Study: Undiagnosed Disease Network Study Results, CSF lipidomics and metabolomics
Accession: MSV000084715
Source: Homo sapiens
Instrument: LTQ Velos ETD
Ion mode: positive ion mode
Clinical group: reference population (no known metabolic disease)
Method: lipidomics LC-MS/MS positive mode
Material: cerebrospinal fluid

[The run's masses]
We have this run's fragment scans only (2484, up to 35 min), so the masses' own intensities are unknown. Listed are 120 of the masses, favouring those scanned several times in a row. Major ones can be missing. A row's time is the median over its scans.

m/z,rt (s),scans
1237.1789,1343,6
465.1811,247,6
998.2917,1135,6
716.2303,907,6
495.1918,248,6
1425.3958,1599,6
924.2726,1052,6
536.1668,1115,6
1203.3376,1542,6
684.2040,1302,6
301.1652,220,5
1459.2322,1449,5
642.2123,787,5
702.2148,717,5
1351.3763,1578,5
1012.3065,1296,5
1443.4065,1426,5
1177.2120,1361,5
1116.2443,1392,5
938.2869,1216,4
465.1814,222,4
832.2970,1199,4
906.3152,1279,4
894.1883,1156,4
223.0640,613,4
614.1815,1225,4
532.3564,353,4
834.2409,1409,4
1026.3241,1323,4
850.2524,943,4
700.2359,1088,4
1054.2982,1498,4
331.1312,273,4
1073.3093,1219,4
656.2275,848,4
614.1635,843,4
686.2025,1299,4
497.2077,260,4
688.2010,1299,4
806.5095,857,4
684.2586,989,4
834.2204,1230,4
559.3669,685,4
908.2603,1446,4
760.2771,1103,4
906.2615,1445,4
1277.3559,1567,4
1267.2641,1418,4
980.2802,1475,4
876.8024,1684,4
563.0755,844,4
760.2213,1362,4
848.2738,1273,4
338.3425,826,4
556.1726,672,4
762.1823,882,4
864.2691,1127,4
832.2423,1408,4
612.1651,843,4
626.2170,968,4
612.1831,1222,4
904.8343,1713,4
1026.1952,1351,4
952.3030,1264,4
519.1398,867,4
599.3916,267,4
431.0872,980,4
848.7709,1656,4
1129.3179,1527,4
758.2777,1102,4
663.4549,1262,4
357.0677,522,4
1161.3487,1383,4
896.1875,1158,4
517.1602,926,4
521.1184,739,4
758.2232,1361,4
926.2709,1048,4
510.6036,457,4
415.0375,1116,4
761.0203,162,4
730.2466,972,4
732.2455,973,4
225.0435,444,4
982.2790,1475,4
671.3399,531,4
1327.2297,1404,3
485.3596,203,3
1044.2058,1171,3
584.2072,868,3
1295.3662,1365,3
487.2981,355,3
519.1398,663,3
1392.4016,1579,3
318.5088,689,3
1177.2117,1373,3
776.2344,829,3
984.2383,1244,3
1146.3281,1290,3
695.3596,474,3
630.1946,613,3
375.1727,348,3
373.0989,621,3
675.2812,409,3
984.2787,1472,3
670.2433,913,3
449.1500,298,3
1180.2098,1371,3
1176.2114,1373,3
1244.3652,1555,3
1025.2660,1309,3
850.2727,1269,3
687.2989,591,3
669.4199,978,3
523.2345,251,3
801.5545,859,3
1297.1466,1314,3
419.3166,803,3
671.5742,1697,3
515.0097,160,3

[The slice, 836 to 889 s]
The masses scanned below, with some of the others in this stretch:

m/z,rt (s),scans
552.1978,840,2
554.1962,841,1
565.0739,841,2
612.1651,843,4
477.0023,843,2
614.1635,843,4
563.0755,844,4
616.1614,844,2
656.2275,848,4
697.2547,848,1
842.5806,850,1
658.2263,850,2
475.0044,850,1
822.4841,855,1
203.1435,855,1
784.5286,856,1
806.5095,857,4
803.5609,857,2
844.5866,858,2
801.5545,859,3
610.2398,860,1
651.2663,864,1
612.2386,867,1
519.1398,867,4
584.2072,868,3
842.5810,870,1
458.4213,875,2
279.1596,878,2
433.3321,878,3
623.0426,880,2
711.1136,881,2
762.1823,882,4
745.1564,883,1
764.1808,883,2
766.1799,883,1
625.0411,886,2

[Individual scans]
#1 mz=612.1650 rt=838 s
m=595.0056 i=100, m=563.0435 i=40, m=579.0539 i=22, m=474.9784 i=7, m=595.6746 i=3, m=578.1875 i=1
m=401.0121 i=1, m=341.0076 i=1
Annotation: Reads as siloxane background ion. A better scan would help confirm this.

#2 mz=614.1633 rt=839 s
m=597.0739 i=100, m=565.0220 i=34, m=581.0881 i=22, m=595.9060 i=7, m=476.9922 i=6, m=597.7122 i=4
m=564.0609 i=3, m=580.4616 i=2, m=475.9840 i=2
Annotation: Reads as siloxane background ion. A better scan would help confirm this.

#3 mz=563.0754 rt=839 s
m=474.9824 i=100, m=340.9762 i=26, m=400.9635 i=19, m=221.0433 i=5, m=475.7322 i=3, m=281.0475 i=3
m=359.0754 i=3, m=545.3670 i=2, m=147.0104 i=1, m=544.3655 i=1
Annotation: Reads as inorganic or metal-containing ion.

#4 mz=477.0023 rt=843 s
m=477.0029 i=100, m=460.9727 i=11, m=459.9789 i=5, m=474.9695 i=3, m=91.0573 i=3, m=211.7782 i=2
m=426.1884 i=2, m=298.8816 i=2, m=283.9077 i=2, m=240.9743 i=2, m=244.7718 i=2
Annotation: Reads as inorganic or metal-containing ion.

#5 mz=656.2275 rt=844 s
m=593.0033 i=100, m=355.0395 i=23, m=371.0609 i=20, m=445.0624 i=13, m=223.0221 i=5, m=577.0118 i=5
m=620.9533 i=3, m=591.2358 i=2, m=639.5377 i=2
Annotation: Reads as siloxane background ion. A better scan would help confirm this.

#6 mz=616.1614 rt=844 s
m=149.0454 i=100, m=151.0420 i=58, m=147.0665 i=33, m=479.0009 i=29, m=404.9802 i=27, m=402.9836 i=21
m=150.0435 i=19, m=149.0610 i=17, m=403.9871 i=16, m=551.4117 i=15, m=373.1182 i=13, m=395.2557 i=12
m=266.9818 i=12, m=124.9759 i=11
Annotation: Reads as siloxane background ion.

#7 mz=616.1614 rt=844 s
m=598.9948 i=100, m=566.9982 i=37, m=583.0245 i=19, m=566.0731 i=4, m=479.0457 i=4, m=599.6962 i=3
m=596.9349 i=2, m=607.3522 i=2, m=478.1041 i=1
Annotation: Reads as siloxane background ion. A better scan would help confirm this.

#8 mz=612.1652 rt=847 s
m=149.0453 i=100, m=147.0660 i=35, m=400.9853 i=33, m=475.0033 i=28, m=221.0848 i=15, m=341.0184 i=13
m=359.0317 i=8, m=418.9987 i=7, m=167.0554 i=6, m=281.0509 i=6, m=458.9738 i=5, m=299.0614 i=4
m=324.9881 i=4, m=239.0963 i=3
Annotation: Reads as siloxane background ion.

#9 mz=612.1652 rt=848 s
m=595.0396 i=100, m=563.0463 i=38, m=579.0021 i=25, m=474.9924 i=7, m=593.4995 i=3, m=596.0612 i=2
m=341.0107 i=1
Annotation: Reads as siloxane background ion. A better scan would help confirm this.

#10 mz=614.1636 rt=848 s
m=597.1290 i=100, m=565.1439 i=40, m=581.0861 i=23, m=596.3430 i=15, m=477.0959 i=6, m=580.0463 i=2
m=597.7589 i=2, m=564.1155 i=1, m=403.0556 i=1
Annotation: Reads as siloxane background ion. A better scan would help confirm this.

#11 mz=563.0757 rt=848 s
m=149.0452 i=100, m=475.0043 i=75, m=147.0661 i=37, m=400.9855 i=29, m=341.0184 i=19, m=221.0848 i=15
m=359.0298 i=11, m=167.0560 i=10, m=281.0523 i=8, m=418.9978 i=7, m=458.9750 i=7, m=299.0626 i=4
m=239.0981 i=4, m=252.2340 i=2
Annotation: Reads as siloxane background ion.

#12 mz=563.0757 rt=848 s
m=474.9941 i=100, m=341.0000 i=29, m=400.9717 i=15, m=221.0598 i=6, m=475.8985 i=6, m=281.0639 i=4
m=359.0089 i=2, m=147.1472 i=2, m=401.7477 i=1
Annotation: Reads as siloxane background ion. A better scan would help confirm this.

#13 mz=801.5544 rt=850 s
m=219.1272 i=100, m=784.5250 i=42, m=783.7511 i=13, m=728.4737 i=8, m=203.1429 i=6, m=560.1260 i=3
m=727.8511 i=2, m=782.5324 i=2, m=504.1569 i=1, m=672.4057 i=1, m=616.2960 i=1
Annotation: Tentative composition C48H73N4O6+. A better scan would help confirm this.

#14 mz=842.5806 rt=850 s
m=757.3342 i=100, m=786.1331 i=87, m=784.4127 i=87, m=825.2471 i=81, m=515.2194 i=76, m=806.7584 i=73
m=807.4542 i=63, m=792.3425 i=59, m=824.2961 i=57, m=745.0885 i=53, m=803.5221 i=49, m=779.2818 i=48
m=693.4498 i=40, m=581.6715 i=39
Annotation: Tentative composition C50H76N5O6+. This ion alone may not settle the call.

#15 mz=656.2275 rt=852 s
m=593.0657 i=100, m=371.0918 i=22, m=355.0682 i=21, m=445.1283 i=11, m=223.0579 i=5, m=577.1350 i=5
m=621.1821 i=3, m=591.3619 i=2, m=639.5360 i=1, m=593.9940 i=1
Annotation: Reads as siloxane background ion. A better scan would help confirm this.

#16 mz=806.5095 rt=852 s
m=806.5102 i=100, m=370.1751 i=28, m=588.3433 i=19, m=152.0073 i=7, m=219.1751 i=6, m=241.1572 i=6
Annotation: Tentatively CC(C)Cc1cc(Cn2c(=O)n(Cc3cc(CC(C)C)c(O)c(C(C)(C)C)c3)c(=O)n(Cc3cc(CC(C)C)c(O)c(C(C)(C)C)c3)c2=O)cc(C(C)(C)C)c1O or a related isomer (C48H69N3O6, [M+Na]+). Likely class: Benzene and substituted derivatives.
Peak formulas, by exact mass:
  m/z 806.5102 C48H69N3NaO6+ precursor
  m/z 370.1751 C18H25N3NaO4+
  m/z 241.1572 C15H22NaO+
  m/z 219.1751 C15H23O+
  m/z 152.0073 C3H3N3NaO3+

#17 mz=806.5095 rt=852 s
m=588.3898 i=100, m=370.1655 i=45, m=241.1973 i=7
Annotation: Likely formula C48H69N3O6 ([M+Na]+, ion C48H69N3NaO6+). Likely class: Benzene and substituted derivatives. A better scan would help confirm this.
Peak formulas, by exact mass:
  m/z 588.3898 C35H53N2NaO4+•
  m/z 370.1655 C21H24NO5+

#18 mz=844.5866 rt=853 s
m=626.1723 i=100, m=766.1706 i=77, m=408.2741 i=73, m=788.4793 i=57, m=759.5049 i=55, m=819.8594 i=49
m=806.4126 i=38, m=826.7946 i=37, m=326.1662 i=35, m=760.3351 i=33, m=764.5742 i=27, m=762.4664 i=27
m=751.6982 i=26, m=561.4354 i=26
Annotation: Tentative composition C49H83NO8P+.

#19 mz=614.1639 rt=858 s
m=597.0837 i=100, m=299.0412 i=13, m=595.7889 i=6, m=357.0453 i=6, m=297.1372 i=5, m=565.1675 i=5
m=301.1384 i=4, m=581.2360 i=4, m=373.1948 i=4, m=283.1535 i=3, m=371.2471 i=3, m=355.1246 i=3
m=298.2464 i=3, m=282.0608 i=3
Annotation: Reads as siloxane background ion. A better scan would help confirm this.

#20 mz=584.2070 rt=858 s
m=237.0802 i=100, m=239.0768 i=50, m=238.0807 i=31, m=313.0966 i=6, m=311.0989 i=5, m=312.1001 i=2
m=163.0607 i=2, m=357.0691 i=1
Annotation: Candidate ion formulas, none certain: C29H34N3O8S+ 0.17. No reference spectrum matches.

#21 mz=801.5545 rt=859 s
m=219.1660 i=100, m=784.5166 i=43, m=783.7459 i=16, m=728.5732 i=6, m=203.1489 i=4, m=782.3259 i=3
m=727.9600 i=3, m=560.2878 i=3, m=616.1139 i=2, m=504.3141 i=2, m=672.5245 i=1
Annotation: Appears at about the same time as scan 16, and together they fit one molecule, C48H69N3O6, as [M+Na]+ there and [M+NH4]+ here. So this ion is probably C48H73N4O6+.

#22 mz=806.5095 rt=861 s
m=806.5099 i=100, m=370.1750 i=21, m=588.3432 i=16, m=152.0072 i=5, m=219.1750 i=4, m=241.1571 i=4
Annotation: Tentatively CC(C)Cc1cc(Cn2c(=O)n(Cc3cc(CC(C)C)c(O)c(C(C)(C)C)c3)c(=O)n(Cc3cc(CC(C)C)c(O)c(C(C)(C)C)c3)c2=O)cc(C(C)(C)C)c1O or a related isomer (C48H69N3O6, [M+Na]+). Likely class: Benzene and substituted derivatives.
Peak formulas, by exact mass:
  m/z 806.5099 C48H69N3NaO6+ precursor
  m/z 370.1750 C18H25N3NaO4+
  m/z 241.1571 C15H22NaO+
  m/z 219.1750 C15H23O+
  m/z 152.0072 C3H3N3NaO3+

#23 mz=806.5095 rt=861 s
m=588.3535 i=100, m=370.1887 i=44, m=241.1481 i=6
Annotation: Likely formula C48H69N3O6 ([M+Na]+, ion C48H69N3NaO6+). Likely class: Benzene and substituted derivatives. A better scan would help confirm this.
Peak formulas, by exact mass:
  m/z 588.3535 C34H49N2NaO5+•
  m/z 370.1887 C22H25N3NaO+

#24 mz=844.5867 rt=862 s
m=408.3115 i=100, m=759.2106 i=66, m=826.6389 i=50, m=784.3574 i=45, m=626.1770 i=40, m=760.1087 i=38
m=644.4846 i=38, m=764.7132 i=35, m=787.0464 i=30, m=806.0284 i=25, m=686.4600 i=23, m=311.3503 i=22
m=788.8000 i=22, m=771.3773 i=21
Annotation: Tentatively the lipid PE 44:8 (C49H82NO8P, [M+H]+).

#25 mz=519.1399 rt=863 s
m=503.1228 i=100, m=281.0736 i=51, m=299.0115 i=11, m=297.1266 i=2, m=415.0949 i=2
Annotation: Reads as siloxane background ion. A better scan would help confirm this.

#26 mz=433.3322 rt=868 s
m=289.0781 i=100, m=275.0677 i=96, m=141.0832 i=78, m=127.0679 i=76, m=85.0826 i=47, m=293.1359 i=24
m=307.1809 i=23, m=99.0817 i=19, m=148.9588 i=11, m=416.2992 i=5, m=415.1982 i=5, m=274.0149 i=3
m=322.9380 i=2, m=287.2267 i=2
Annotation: Tentative composition C27H45O4+. A better scan would help confirm this. Much of the strong signal is not assigned to this ion.

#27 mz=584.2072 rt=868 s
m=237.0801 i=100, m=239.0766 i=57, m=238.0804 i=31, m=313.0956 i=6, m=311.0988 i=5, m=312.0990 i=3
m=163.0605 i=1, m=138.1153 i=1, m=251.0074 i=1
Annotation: Candidate ion formulas, none certain: C29H34N3O8S+ 0.17. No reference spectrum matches.

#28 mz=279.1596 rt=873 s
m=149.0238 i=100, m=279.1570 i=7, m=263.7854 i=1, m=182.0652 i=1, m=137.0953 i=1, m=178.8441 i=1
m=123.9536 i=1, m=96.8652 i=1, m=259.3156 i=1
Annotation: Likely formula C16H22O4 ([M+H]+, ion C16H23O4+). Likely class: Benzene and substituted derivatives.
Peak formulas, by exact mass:
  m/z 279.1570 C16H23O4+ precursor
  m/z 149.0238 C8H5O3+

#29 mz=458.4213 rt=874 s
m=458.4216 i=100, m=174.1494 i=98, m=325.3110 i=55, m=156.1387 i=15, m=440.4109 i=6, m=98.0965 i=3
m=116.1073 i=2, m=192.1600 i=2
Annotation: Likely formula C27H55NO4 ([M+H]+, ion C27H56NO4+). Likely class: Fatty Acyls.
Peak formulas, by exact mass:
  m/z 458.4216 C27H56NO4+ precursor
  m/z 440.4109 C27H54NO3+ loss of H2O
  m/z 325.3110 C21H41O2+
  m/z 174.1494 C9H20NO2+
  m/z 156.1387 C9H18NO+
Structure candidates for C27H55NO4 [M+H]+, most likely first:
  CCCCCCCCCCCCCCCCCC(=O)OC(C)CN(CC(C)O)CC(C)O (in silico): 10%
  something else: 90%

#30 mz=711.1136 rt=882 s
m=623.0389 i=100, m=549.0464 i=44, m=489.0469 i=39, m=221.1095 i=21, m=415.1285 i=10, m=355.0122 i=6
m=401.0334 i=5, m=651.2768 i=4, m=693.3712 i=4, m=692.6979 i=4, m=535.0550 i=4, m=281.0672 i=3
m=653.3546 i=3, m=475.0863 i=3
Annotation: Reads as siloxane background ion. A better scan would help confirm this.

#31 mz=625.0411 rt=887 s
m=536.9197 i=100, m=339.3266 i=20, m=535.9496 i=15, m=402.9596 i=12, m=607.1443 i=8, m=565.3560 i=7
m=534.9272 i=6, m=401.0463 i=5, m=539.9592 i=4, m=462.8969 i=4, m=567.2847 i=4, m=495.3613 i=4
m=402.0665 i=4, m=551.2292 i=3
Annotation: Reads as inorganic or metal-containing ion. A better scan would help confirm this.

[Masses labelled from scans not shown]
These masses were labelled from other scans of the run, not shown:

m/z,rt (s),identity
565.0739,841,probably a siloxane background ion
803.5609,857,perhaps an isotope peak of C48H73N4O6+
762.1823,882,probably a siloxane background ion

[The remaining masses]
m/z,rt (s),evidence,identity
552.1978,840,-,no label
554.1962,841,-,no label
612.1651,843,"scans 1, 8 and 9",probably a siloxane background ion
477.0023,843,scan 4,probably an inorganic or metal-containing ion
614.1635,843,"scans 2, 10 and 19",probably a siloxane background ion
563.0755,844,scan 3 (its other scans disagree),probably an inorganic or metal-containing ion
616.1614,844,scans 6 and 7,probably a siloxane background ion
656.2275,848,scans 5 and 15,probably a siloxane background ion
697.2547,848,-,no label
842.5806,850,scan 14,tentatively C50H76N5O6+
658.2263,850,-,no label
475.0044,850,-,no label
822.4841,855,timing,"probably [M+K]+ of the molecule that gives 806.5095 (C48H69N3O6), usually a lab contaminant"
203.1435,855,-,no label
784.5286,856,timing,"probably [M+H]+ of the molecule that gives 806.5095 (C48H69N3O6), usually a lab contaminant"
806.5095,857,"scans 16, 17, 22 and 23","tentatively CC(C)Cc1cc(Cn2c(=O)n(Cc3cc(CC(C)C)c(O)c(C(C)(C)C)c3)c(=O)n(Cc3cc(CC(C)C)c(O)c(C(C)(C)C)c3)c2=O)cc(C(C)(C)C)c1O or an isomer, C48H69N3O6 [M+Na]+, usually a lab contaminant"
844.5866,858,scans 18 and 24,"tentatively PE 44:8, C49H82NO8P [M+H]+"
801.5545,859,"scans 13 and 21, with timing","probably [M+NH4]+ of the molecule that gives 806.5095 (C48H69N3O6), usually a lab contaminant"
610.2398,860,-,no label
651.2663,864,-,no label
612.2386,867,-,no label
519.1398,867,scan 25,probably a siloxane background ion
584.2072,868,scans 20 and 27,no label
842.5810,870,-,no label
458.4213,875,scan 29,probably C27H55NO4 [M+H]+
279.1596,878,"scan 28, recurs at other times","probably C16H22O4 [M+H]+ (perhaps background, or a peak's tail)"
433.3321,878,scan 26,tentatively C27H45O4+ (the spectrum may be mixed)
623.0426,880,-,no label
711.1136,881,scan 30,probably a siloxane background ion
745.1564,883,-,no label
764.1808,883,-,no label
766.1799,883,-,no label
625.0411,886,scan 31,probably an inorganic or metal-containing ion

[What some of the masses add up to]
- At 857 s, 4 masses probably come from one molecule, tentatively CC(C)Cc1cc(Cn2c(=O)n(Cc3cc(CC(C)C)c(O)c(C(C)(C)C)c3)c(=O)n(Cc3cc(CC(C)C)c(O)c(C(C)(C)C)c3)c2=O)cc(C(C)(C)C)c1O or an isomer (C48H69N3O6), usually a lab contaminant: 806.5095 [M+Na]+, 784.5286 [M+H]+, 801.5545 [M+NH4]+ and 822.4841 [M+K]+.